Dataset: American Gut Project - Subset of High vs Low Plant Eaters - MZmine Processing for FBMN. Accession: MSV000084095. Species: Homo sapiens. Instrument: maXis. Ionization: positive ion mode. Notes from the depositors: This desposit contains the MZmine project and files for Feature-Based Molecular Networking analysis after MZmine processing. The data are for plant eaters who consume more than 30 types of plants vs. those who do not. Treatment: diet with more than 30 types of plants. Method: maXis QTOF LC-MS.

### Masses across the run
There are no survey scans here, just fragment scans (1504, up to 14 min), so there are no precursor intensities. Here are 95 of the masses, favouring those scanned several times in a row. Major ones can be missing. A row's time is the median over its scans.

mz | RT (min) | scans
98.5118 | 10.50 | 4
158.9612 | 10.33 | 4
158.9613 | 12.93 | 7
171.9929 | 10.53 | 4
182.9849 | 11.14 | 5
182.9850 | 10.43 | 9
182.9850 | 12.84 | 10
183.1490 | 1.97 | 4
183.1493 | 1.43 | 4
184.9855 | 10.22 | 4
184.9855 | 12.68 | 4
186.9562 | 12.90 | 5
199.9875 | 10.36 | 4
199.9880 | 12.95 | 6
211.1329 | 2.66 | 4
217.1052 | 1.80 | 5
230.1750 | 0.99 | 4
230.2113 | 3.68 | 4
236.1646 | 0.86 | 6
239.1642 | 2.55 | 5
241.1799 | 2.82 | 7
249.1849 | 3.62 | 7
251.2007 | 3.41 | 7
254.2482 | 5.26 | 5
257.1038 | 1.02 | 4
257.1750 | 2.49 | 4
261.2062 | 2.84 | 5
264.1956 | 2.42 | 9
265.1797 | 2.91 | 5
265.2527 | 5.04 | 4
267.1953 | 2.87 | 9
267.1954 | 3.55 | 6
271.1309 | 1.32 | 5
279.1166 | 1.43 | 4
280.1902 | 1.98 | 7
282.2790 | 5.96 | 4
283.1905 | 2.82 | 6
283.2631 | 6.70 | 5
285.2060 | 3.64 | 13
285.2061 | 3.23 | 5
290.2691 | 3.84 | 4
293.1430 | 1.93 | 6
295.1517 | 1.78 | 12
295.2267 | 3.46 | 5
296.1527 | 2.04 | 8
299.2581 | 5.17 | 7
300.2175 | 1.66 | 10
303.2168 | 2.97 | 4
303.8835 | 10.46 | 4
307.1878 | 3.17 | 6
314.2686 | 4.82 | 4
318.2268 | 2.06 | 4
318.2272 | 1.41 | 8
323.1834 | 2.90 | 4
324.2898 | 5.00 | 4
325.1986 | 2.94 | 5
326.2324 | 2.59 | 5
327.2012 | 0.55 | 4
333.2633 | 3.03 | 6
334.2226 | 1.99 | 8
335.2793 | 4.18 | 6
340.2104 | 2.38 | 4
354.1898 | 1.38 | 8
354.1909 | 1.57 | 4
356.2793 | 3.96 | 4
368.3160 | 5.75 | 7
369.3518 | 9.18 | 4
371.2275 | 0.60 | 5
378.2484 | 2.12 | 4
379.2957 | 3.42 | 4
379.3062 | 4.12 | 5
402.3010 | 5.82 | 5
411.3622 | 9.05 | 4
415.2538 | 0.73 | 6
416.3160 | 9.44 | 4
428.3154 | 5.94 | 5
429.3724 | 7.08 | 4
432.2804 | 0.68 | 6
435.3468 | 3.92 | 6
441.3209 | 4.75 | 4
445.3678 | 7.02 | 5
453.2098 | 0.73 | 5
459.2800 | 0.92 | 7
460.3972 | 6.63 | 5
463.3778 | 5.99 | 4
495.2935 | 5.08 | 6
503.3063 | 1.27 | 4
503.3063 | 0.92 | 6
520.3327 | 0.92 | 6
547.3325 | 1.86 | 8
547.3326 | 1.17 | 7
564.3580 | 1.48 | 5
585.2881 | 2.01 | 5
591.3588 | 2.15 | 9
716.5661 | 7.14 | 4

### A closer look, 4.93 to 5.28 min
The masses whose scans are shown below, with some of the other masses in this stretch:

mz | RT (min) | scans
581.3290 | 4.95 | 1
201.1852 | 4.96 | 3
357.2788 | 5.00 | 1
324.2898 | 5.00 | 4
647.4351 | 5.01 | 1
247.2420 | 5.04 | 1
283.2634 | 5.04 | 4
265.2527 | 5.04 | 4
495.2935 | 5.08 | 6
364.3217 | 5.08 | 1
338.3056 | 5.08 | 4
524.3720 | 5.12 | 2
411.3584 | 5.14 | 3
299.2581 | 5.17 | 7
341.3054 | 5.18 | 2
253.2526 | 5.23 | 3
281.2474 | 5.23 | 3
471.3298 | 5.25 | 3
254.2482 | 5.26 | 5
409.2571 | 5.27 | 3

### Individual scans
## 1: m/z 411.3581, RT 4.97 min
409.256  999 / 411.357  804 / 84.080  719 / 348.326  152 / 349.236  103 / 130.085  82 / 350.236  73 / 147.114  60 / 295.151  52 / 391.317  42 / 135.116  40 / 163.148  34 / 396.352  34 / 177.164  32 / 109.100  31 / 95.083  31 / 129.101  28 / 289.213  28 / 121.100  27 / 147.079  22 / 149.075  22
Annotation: Ion C24H47N2O3+, likely [M+H]+ of C24H46N2O3; structure open.

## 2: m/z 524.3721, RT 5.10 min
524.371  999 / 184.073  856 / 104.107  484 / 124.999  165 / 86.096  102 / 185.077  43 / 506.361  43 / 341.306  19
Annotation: lysophosphatidylcholine; LPC 18:0; C26H54NO7P; [M+H]+.
Assigned peaks: m/z 86.096 C5H12N+ | m/z 104.107 C5H14NO+ | m/z 124.999 C2H6O4P+ | m/z 184.073 C5H15NO4P+ | m/z 506.361 C26H53NO6P+ | m/z 524.371 C26H55NO7P+ precursor

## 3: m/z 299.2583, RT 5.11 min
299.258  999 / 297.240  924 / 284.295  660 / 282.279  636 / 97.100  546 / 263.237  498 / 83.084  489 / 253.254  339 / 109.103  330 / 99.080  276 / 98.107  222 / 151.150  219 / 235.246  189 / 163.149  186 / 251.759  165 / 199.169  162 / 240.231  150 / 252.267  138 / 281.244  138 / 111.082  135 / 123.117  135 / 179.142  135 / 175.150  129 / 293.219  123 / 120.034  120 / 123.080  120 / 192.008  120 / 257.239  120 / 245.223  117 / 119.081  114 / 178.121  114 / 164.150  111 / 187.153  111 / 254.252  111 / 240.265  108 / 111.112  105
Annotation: The ion is C18H35O3+. Much of the strong signal is not assigned to this ion.

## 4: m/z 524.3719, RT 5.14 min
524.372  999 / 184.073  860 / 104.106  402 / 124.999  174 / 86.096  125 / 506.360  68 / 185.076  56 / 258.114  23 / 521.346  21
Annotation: Level 3: LPC 18:0 | C26H54NO7P | [M+H]+.
Assigned peaks: m/z 86.096 C5H12N+ | m/z 104.106 C5H14NO+ | m/z 124.999 C2H6O4P+ | m/z 184.073 C5H15NO4P+ | m/z 506.360 C26H53NO6P+

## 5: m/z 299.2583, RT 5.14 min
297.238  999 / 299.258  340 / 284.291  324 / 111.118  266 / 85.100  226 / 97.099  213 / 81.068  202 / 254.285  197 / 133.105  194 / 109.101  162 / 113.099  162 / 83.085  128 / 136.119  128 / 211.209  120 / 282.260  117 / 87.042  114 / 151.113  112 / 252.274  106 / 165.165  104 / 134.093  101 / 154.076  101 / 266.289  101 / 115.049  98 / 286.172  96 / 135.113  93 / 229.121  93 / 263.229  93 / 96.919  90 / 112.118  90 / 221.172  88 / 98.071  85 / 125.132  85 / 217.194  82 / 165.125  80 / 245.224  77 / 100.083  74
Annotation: Best ion formula, uncertain: C18H35O3+. Much of the strong signal is not assigned to this ion.

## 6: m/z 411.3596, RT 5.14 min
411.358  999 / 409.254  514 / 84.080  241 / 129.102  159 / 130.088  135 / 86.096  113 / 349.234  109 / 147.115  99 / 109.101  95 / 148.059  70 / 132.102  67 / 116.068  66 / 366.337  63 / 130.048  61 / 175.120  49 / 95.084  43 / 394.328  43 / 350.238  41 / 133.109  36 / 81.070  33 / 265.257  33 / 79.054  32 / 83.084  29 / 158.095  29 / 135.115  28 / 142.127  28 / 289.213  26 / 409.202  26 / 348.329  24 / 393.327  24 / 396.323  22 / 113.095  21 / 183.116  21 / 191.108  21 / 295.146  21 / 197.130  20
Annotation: Best ion formula, uncertain: C24H47N2O3+.

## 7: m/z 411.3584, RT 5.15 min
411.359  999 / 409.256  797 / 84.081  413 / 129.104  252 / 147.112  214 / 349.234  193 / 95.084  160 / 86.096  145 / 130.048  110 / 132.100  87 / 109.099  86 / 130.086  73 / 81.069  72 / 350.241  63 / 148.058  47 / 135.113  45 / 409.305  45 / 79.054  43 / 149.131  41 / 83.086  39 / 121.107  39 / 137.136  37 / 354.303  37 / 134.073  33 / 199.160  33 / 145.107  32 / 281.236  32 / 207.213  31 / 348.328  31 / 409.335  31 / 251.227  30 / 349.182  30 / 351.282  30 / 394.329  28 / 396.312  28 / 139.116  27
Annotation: Best ion formula, uncertain: C24H47N2O3+.

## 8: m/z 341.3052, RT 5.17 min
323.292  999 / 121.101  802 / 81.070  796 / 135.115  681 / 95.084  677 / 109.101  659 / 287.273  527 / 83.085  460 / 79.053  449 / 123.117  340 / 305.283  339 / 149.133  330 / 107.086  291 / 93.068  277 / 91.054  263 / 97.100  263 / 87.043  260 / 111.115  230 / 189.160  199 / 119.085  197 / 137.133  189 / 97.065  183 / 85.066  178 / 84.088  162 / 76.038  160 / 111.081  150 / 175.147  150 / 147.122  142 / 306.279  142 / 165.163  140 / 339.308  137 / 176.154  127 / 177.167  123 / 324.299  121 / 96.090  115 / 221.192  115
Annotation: Ion C21H41O3+, likely [M+H]+ of C21H40O3; structure open. Estimated probability 0.95.
Possible structures for C21H40O3 [M+H]+ (probability): henicosa-12,15-diene-1,2,4-triol, CCCCCC=CCC=CCCCCCCCC(O)CC(O)CO (0.27) | henicosa-12,15-diene-1,2,3-triol, CCCCCC=CCC=CCCCCCCCCC(O)C(O)CO (0.05) | something else (0.68)
Assigned peaks: m/z 79.053 C6H7+ | m/z 81.070 C6H9+ | m/z 83.085 C6H11+ | m/z 87.043 C4H7O2+ | m/z 91.054 C7H7+ | m/z 97.065 C6H9O+ | m/z 107.086 C8H11+ | m/z 109.101 C8H13+ | m/z 111.081 C7H11O+ | m/z 119.085 C9H11+ | m/z 121.101 C9H13+ | m/z 123.117 C9H15+ | m/z 137.133 C10H17+ | m/z 149.133 C11H17+ | m/z 165.163 C12H21+ | m/z 175.147 C13H19+ | m/z 287.273 C21H35+ | m/z 305.283 C21H37O+ | m/z 323.292 C21H39O2+

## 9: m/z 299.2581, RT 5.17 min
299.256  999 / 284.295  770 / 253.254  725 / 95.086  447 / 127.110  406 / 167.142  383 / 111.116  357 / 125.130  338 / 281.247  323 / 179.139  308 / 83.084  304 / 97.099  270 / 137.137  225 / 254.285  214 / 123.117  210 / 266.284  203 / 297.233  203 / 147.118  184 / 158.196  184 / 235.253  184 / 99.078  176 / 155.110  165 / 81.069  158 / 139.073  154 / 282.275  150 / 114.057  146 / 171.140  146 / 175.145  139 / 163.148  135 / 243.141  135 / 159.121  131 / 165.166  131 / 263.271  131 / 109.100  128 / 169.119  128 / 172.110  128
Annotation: The ion is C18H35O3+.

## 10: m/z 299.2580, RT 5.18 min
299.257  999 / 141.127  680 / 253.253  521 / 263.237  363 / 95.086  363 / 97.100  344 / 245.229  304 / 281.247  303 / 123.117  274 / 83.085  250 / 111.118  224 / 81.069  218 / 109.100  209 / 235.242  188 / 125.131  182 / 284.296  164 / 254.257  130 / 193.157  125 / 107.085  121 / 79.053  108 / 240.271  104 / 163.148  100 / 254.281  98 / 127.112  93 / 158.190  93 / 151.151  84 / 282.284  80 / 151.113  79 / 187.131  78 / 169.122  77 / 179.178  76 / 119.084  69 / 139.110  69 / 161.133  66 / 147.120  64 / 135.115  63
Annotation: Ion C18H35O3+, likely [M+H]+ of C18H34O3; structure open. Estimated probability 0.86.
Possible structures for C18H34O3 [M+H]+ (probability): 10-Oxooctadecanoic acid, CCCCCCCCC(=O)CCCCCCCCC(=O)O (0.26) | FA 18:1+1O, CCCCCCCCC1OC1CCCCCCCC(=O)O (0.05) | something else (0.69)
Assigned peaks: m/z 79.053 C6H7+ | m/z 81.069 C6H9+ | m/z 83.085 C6H11+ | m/z 95.086 C7H11+ | m/z 97.100 C7H13+ | m/z 107.085 C8H11+ | m/z 109.100 C8H13+ | m/z 119.084 C9H11+ | m/z 123.117 C9H15+ | m/z 125.131 C9H17+ | m/z 127.112 C8H15O+ | m/z 141.127 C9H17O+ | m/z 163.148 C12H19+ | m/z 169.122 C10H17O2+ | m/z 235.242 C17H31+ | m/z 253.253 C17H33O+ | m/z 263.237 C18H31O+ | m/z 281.247 C18H33O2+ | m/z 299.257 C18H35O3+ precursor

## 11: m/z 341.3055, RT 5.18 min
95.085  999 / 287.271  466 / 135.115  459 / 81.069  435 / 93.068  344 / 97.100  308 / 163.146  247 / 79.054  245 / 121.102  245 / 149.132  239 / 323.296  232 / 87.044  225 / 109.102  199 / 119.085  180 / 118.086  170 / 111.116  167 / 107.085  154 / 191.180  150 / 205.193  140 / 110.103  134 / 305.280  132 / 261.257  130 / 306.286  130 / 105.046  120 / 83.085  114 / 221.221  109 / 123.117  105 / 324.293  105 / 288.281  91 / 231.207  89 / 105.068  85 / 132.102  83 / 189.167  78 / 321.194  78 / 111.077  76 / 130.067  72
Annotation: The ion is C21H41O3+. Estimated probability 0.99.
Assigned peaks: m/z 79.054 C6H7+ | m/z 81.069 C6H9+ | m/z 83.085 C6H11+ | m/z 87.044 C4H7O2+ | m/z 95.085 C7H11+ | m/z 97.100 C7H13+ | m/z 107.085 C8H11+ | m/z 111.116 C8H15+ | m/z 119.085 C9H11+ | m/z 121.102 C9H13+ | m/z 123.117 C9H15+ | m/z 149.132 C11H17+ | m/z 261.257 C19H33+ | m/z 287.271 C21H35+

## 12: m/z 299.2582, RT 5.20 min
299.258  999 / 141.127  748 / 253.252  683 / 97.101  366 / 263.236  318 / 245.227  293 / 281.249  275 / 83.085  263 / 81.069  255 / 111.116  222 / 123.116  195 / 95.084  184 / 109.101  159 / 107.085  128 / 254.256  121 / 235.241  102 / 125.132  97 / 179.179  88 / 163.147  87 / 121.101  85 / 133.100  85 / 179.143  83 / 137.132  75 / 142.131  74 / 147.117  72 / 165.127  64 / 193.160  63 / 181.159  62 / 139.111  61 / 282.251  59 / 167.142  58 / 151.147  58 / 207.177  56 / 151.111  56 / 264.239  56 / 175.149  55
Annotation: The ion is C18H35O3+. Estimated probability 1.00. Class: Fatty Acyls.
Assigned peaks: m/z 81.069 C6H9+ | m/z 83.085 C6H11+ | m/z 95.084 C7H11+ | m/z 97.101 C7H13+ | m/z 107.085 C8H11+ | m/z 109.101 C8H13+ | m/z 111.116 C8H15+ | m/z 121.101 C9H13+ | m/z 123.116 C9H15+ | m/z 125.132 C9H17+ | m/z 133.100 C10H13+ | m/z 137.132 C10H17+ | m/z 139.111 C9H15O+ | m/z 141.127 C9H17O+ | m/z 147.117 C11H15+ | m/z 151.111 C10H15O+ | m/z 151.147 C11H19+ | m/z 163.147 C12H19+ | m/z 167.142 C11H19O+ | m/z 179.179 C13H23+ | m/z 181.159 C12H21O+ | m/z 235.241 C17H31+ | m/z 245.227 C18H29+ | m/z 253.252 C17H33O+ | m/z 263.236 C18H31O+ | m/z 299.258 C18H35O3+ precursor

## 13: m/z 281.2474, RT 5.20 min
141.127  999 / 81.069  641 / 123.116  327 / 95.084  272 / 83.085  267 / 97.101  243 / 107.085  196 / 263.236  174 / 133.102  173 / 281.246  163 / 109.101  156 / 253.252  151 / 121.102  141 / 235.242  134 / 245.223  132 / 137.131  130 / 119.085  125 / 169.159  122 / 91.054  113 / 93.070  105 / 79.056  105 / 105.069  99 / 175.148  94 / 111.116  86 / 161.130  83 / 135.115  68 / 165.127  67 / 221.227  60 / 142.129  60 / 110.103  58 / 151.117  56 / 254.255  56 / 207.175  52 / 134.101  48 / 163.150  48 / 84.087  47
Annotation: Appears at about the same time as scan 10, and together they fit one molecule, C18H34O3, as [M+H]+ there and [M+H-H2O]+ here. The ion is then C18H33O2+.
Assigned peaks: m/z 81.069 C6H9+ | m/z 83.085 C6H11+ | m/z 91.054 C7H7+ | m/z 93.070 C7H9+ | m/z 97.101 C7H13+ | m/z 105.069 C8H9+ | m/z 107.085 C8H11+ | m/z 109.101 C8H13+ | m/z 111.116 C8H15+ | m/z 119.085 C9H11+ | m/z 121.102 C9H13+ | m/z 123.116 C9H15+ | m/z 137.131 C10H17+ | m/z 141.127 C9H17O+ | m/z 165.127 C11H17O+ | m/z 169.159 C11H21O+ | m/z 221.227 C16H29+ | m/z 235.242 C17H31+ | m/z 253.252 C17H33O+ | m/z 263.236 C18H31O+ | m/z 281.246 C18H33O2+ precursor

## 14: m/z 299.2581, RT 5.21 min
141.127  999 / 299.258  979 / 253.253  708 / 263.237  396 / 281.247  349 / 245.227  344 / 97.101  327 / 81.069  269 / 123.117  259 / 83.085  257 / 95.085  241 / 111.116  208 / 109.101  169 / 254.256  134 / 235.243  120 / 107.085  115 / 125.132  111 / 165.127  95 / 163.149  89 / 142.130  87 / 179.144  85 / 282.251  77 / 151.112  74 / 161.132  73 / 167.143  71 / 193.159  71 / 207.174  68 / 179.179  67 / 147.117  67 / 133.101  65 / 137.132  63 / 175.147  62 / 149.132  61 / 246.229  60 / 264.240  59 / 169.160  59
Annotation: The ion is C18H35O3+. Estimated probability 1.00. Class: Fatty Acyls.
Assigned peaks: m/z 81.069 C6H9+ | m/z 83.085 C6H11+ | m/z 95.085 C7H11+ | m/z 97.101 C7H13+ | m/z 107.085 C8H11+ | m/z 109.101 C8H13+ | m/z 111.116 C8H15+ | m/z 123.117 C9H15+ | m/z 125.132 C9H17+ | m/z 133.101 C10H13+ | m/z 137.132 C10H17+ | m/z 141.127 C9H17O+ | m/z 147.117 C11H15+ | m/z 149.132 C11H17+ | m/z 151.112 C10H15O+ | m/z 161.132 C12H17+ | m/z 163.149 C12H19+ | m/z 167.143 C11H19O+ | m/z 179.179 C13H23+ | m/z 245.227 C18H29+ | m/z 253.253 C17H33O+ | m/z 263.237 C18H31O+ | m/z 281.247 C18H33O2+ | m/z 299.258 C18H35O3+ precursor

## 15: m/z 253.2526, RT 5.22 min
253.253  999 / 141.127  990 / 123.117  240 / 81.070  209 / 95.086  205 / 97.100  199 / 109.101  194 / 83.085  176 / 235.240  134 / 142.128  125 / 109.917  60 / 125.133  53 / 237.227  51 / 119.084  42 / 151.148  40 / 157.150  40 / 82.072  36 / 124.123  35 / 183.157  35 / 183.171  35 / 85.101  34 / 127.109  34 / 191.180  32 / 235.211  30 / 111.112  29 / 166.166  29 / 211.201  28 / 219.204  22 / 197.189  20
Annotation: The ion is C17H33O+. Estimated probability 1.00.
Assigned peaks: m/z 81.070 C6H9+ | m/z 83.085 C6H11+ | m/z 95.086 C7H11+ | m/z 97.100 C7H13+ | m/z 109.101 C8H13+ | m/z 123.117 C9H15+ | m/z 125.133 C9H17+ | m/z 141.127 C9H17O+ | m/z 151.148 C11H19+ | m/z 253.253 C17H33O+ precursor

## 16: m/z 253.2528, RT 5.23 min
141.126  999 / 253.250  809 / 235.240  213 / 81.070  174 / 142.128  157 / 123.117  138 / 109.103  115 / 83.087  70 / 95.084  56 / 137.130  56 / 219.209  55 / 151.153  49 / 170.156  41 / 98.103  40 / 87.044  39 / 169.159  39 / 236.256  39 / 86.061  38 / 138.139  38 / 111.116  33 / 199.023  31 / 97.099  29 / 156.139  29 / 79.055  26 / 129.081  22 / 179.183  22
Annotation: The ion is C17H33O+. Possibly formed in the source.

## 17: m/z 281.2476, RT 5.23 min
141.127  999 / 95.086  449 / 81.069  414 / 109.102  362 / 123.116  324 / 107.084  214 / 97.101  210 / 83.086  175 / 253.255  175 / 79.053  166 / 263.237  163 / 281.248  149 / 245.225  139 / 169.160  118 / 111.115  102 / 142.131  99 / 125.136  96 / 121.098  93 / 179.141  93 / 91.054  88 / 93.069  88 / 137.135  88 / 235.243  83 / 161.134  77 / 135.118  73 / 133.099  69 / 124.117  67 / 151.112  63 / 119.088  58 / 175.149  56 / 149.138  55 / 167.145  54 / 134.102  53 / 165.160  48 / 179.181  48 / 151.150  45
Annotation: Elutes with scan 10, and the two masses fit one molecule, C18H34O3, as [M+H]+ there and [M+H-H2O]+ here. That would make the ion C18H33O2+.
Assigned peaks: m/z 79.053 C6H7+ | m/z 81.069 C6H9+ | m/z 83.086 C6H11+ | m/z 91.054 C7H7+ | m/z 93.069 C7H9+ | m/z 95.086 C7H11+ | m/z 97.101 C7H13+ | m/z 109.102 C8H13+ | m/z 123.116 C9H15+ | m/z 141.127 C9H17O+ | m/z 151.112 C10H15O+ | m/z 245.225 C18H29+ | m/z 263.237 C18H31O+ | m/z 281.248 C18H33O2+ precursor

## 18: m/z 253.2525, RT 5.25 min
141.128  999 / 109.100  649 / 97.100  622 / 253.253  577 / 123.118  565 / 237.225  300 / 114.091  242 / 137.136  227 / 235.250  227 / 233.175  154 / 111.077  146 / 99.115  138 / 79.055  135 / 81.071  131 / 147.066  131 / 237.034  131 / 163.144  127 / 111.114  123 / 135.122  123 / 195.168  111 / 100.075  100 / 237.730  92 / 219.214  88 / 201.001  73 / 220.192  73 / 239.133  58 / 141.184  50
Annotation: Best ion formula, uncertain: C17H33O+.

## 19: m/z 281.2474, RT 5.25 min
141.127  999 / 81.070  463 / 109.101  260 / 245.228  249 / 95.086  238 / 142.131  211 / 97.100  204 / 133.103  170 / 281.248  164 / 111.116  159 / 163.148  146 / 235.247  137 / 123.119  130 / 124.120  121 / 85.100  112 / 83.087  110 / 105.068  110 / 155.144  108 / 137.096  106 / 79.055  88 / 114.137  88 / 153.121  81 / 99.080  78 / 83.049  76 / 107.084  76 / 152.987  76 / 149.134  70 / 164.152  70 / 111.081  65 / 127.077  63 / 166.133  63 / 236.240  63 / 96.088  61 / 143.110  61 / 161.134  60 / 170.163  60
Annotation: Elutes with scan 10, and together they fit one molecule, C18H34O3, as [M+H]+ there and [M+H-H2O]+ here. The ion is then C18H33O2+.
Assigned peaks: m/z 81.070 C6H9+ | m/z 83.049 C5H7O+ | m/z 85.100 C6H13+ | m/z 95.086 C7H11+ | m/z 97.100 C7H13+ | m/z 99.080 C6H11O+ | m/z 109.101 C8H13+ | m/z 111.081 C7H11O+ | m/z 111.116 C8H15+ | m/z 137.096 C9H13O+ | m/z 141.127 C9H17O+ | m/z 163.148 C12H19+ | m/z 281.248 C18H33O2+ precursor

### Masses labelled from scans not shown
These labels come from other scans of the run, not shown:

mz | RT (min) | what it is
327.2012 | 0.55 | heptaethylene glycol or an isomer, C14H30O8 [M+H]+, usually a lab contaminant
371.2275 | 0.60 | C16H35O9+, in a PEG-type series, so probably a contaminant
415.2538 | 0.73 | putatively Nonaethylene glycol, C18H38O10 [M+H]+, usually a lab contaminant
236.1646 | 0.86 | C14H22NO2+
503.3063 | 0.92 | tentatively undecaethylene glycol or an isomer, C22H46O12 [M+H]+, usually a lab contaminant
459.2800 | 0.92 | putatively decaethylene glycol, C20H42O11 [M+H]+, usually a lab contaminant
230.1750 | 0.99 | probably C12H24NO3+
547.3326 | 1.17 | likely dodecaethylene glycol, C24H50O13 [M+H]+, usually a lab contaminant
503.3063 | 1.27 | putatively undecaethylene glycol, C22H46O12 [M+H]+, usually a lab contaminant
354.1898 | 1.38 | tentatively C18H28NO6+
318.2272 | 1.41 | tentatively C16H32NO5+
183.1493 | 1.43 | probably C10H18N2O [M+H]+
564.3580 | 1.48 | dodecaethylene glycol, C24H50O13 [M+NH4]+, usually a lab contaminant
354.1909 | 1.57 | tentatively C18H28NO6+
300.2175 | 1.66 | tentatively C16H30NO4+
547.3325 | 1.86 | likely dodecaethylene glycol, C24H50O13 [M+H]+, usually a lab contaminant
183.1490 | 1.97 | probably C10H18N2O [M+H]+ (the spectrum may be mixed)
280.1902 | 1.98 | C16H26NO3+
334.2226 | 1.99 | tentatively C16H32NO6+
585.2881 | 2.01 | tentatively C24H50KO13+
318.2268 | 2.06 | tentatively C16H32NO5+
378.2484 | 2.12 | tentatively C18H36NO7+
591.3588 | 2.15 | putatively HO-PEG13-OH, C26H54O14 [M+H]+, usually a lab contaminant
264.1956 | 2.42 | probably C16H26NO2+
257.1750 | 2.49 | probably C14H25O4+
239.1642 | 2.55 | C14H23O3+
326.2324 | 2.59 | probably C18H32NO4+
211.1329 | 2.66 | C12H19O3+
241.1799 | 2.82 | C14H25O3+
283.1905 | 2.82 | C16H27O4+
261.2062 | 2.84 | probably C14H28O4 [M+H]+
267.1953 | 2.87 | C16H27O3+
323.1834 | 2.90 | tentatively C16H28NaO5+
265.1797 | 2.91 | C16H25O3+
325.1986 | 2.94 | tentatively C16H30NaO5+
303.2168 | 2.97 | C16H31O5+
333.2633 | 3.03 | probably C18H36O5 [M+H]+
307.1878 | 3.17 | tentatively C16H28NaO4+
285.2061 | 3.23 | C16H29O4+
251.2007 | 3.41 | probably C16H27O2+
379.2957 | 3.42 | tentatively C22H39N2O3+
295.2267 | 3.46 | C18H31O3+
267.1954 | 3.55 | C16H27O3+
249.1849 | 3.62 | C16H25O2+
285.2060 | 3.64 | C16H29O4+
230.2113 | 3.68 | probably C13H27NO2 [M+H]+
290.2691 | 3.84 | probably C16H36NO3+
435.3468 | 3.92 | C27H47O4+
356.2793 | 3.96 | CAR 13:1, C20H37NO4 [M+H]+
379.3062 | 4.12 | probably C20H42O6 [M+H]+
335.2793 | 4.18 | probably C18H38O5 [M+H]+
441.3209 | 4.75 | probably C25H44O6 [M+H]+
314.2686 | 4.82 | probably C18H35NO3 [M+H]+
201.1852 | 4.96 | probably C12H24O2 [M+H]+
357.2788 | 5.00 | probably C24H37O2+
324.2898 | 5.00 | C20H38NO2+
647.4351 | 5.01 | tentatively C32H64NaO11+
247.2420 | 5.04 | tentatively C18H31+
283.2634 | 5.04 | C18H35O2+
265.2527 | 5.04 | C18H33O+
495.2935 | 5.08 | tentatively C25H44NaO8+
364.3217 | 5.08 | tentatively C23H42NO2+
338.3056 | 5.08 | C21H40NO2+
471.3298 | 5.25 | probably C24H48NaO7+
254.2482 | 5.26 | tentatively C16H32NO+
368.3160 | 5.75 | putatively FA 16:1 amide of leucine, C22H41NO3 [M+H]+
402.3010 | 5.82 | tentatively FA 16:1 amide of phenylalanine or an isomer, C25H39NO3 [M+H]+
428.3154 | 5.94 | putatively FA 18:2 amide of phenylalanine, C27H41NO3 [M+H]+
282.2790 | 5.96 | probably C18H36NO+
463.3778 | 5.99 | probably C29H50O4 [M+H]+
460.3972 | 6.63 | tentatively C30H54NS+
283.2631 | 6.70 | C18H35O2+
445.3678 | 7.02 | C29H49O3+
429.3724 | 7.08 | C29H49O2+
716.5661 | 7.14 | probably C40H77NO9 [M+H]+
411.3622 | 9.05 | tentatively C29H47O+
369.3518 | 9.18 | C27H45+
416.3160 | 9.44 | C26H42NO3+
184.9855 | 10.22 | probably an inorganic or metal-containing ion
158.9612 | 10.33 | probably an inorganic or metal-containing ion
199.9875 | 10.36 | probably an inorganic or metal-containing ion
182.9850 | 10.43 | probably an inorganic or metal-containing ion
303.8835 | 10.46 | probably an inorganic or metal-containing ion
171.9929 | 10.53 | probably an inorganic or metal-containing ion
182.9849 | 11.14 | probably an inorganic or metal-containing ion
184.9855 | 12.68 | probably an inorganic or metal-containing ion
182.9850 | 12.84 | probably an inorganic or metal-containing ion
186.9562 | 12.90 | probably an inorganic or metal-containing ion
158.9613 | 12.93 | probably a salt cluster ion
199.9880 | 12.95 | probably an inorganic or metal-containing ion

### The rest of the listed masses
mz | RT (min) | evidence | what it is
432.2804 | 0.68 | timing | probably [M+NH4]+ of the molecule that gives 415.2538 (putatively Nonaethylene glycol), usually a lab contaminant
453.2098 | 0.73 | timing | probably [M+K]+ of the molecule that gives 415.2538 (putatively Nonaethylene glycol), usually a lab contaminant
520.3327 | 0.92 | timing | probably [M+NH4]+ of the molecule that gives 503.3063 (tentatively undecaethylene glycol or an isomer), usually a lab contaminant
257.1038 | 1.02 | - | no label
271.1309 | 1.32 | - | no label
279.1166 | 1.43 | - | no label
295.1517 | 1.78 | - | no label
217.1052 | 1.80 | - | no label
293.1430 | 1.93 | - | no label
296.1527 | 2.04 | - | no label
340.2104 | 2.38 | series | probably an ethoxylated polymer, one of a series 44.026 Da apart in neutral mass
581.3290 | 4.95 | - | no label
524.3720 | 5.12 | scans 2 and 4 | LPC 18:0, C26H54NO7P [M+H]+
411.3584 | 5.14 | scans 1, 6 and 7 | probably C24H46N2O3 [M+H]+
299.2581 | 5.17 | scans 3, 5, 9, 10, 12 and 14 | probably C18H34O3 [M+H]+
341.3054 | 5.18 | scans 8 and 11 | probably C21H40O3 [M+H]+
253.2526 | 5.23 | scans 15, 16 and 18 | C17H33O+
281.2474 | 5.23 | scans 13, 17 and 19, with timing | probably [M+H-H2O]+ of the molecule that gives 299.2581 (C18H34O3)
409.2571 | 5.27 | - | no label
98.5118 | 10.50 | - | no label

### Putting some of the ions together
- At 0.73 min, 3 masses probably come from one molecule, putatively Nonaethylene glycol (C18H38O10), usually a lab contaminant: 415.2538 [M+H]+, 432.2804 [M+NH4]+ and 453.2098 [M+K]+.
- At 0.92 min, 2 masses probably come from one molecule, tentatively undecaethylene glycol or an isomer (C22H46O12), usually a lab contaminant: 503.3063 [M+H]+ and 520.3327 [M+NH4]+.
- At 5.17 min, 2 masses probably come from one molecule, C18H34O3: 299.2581 [M+H]+ and 281.2474 [M+H-H2O]+.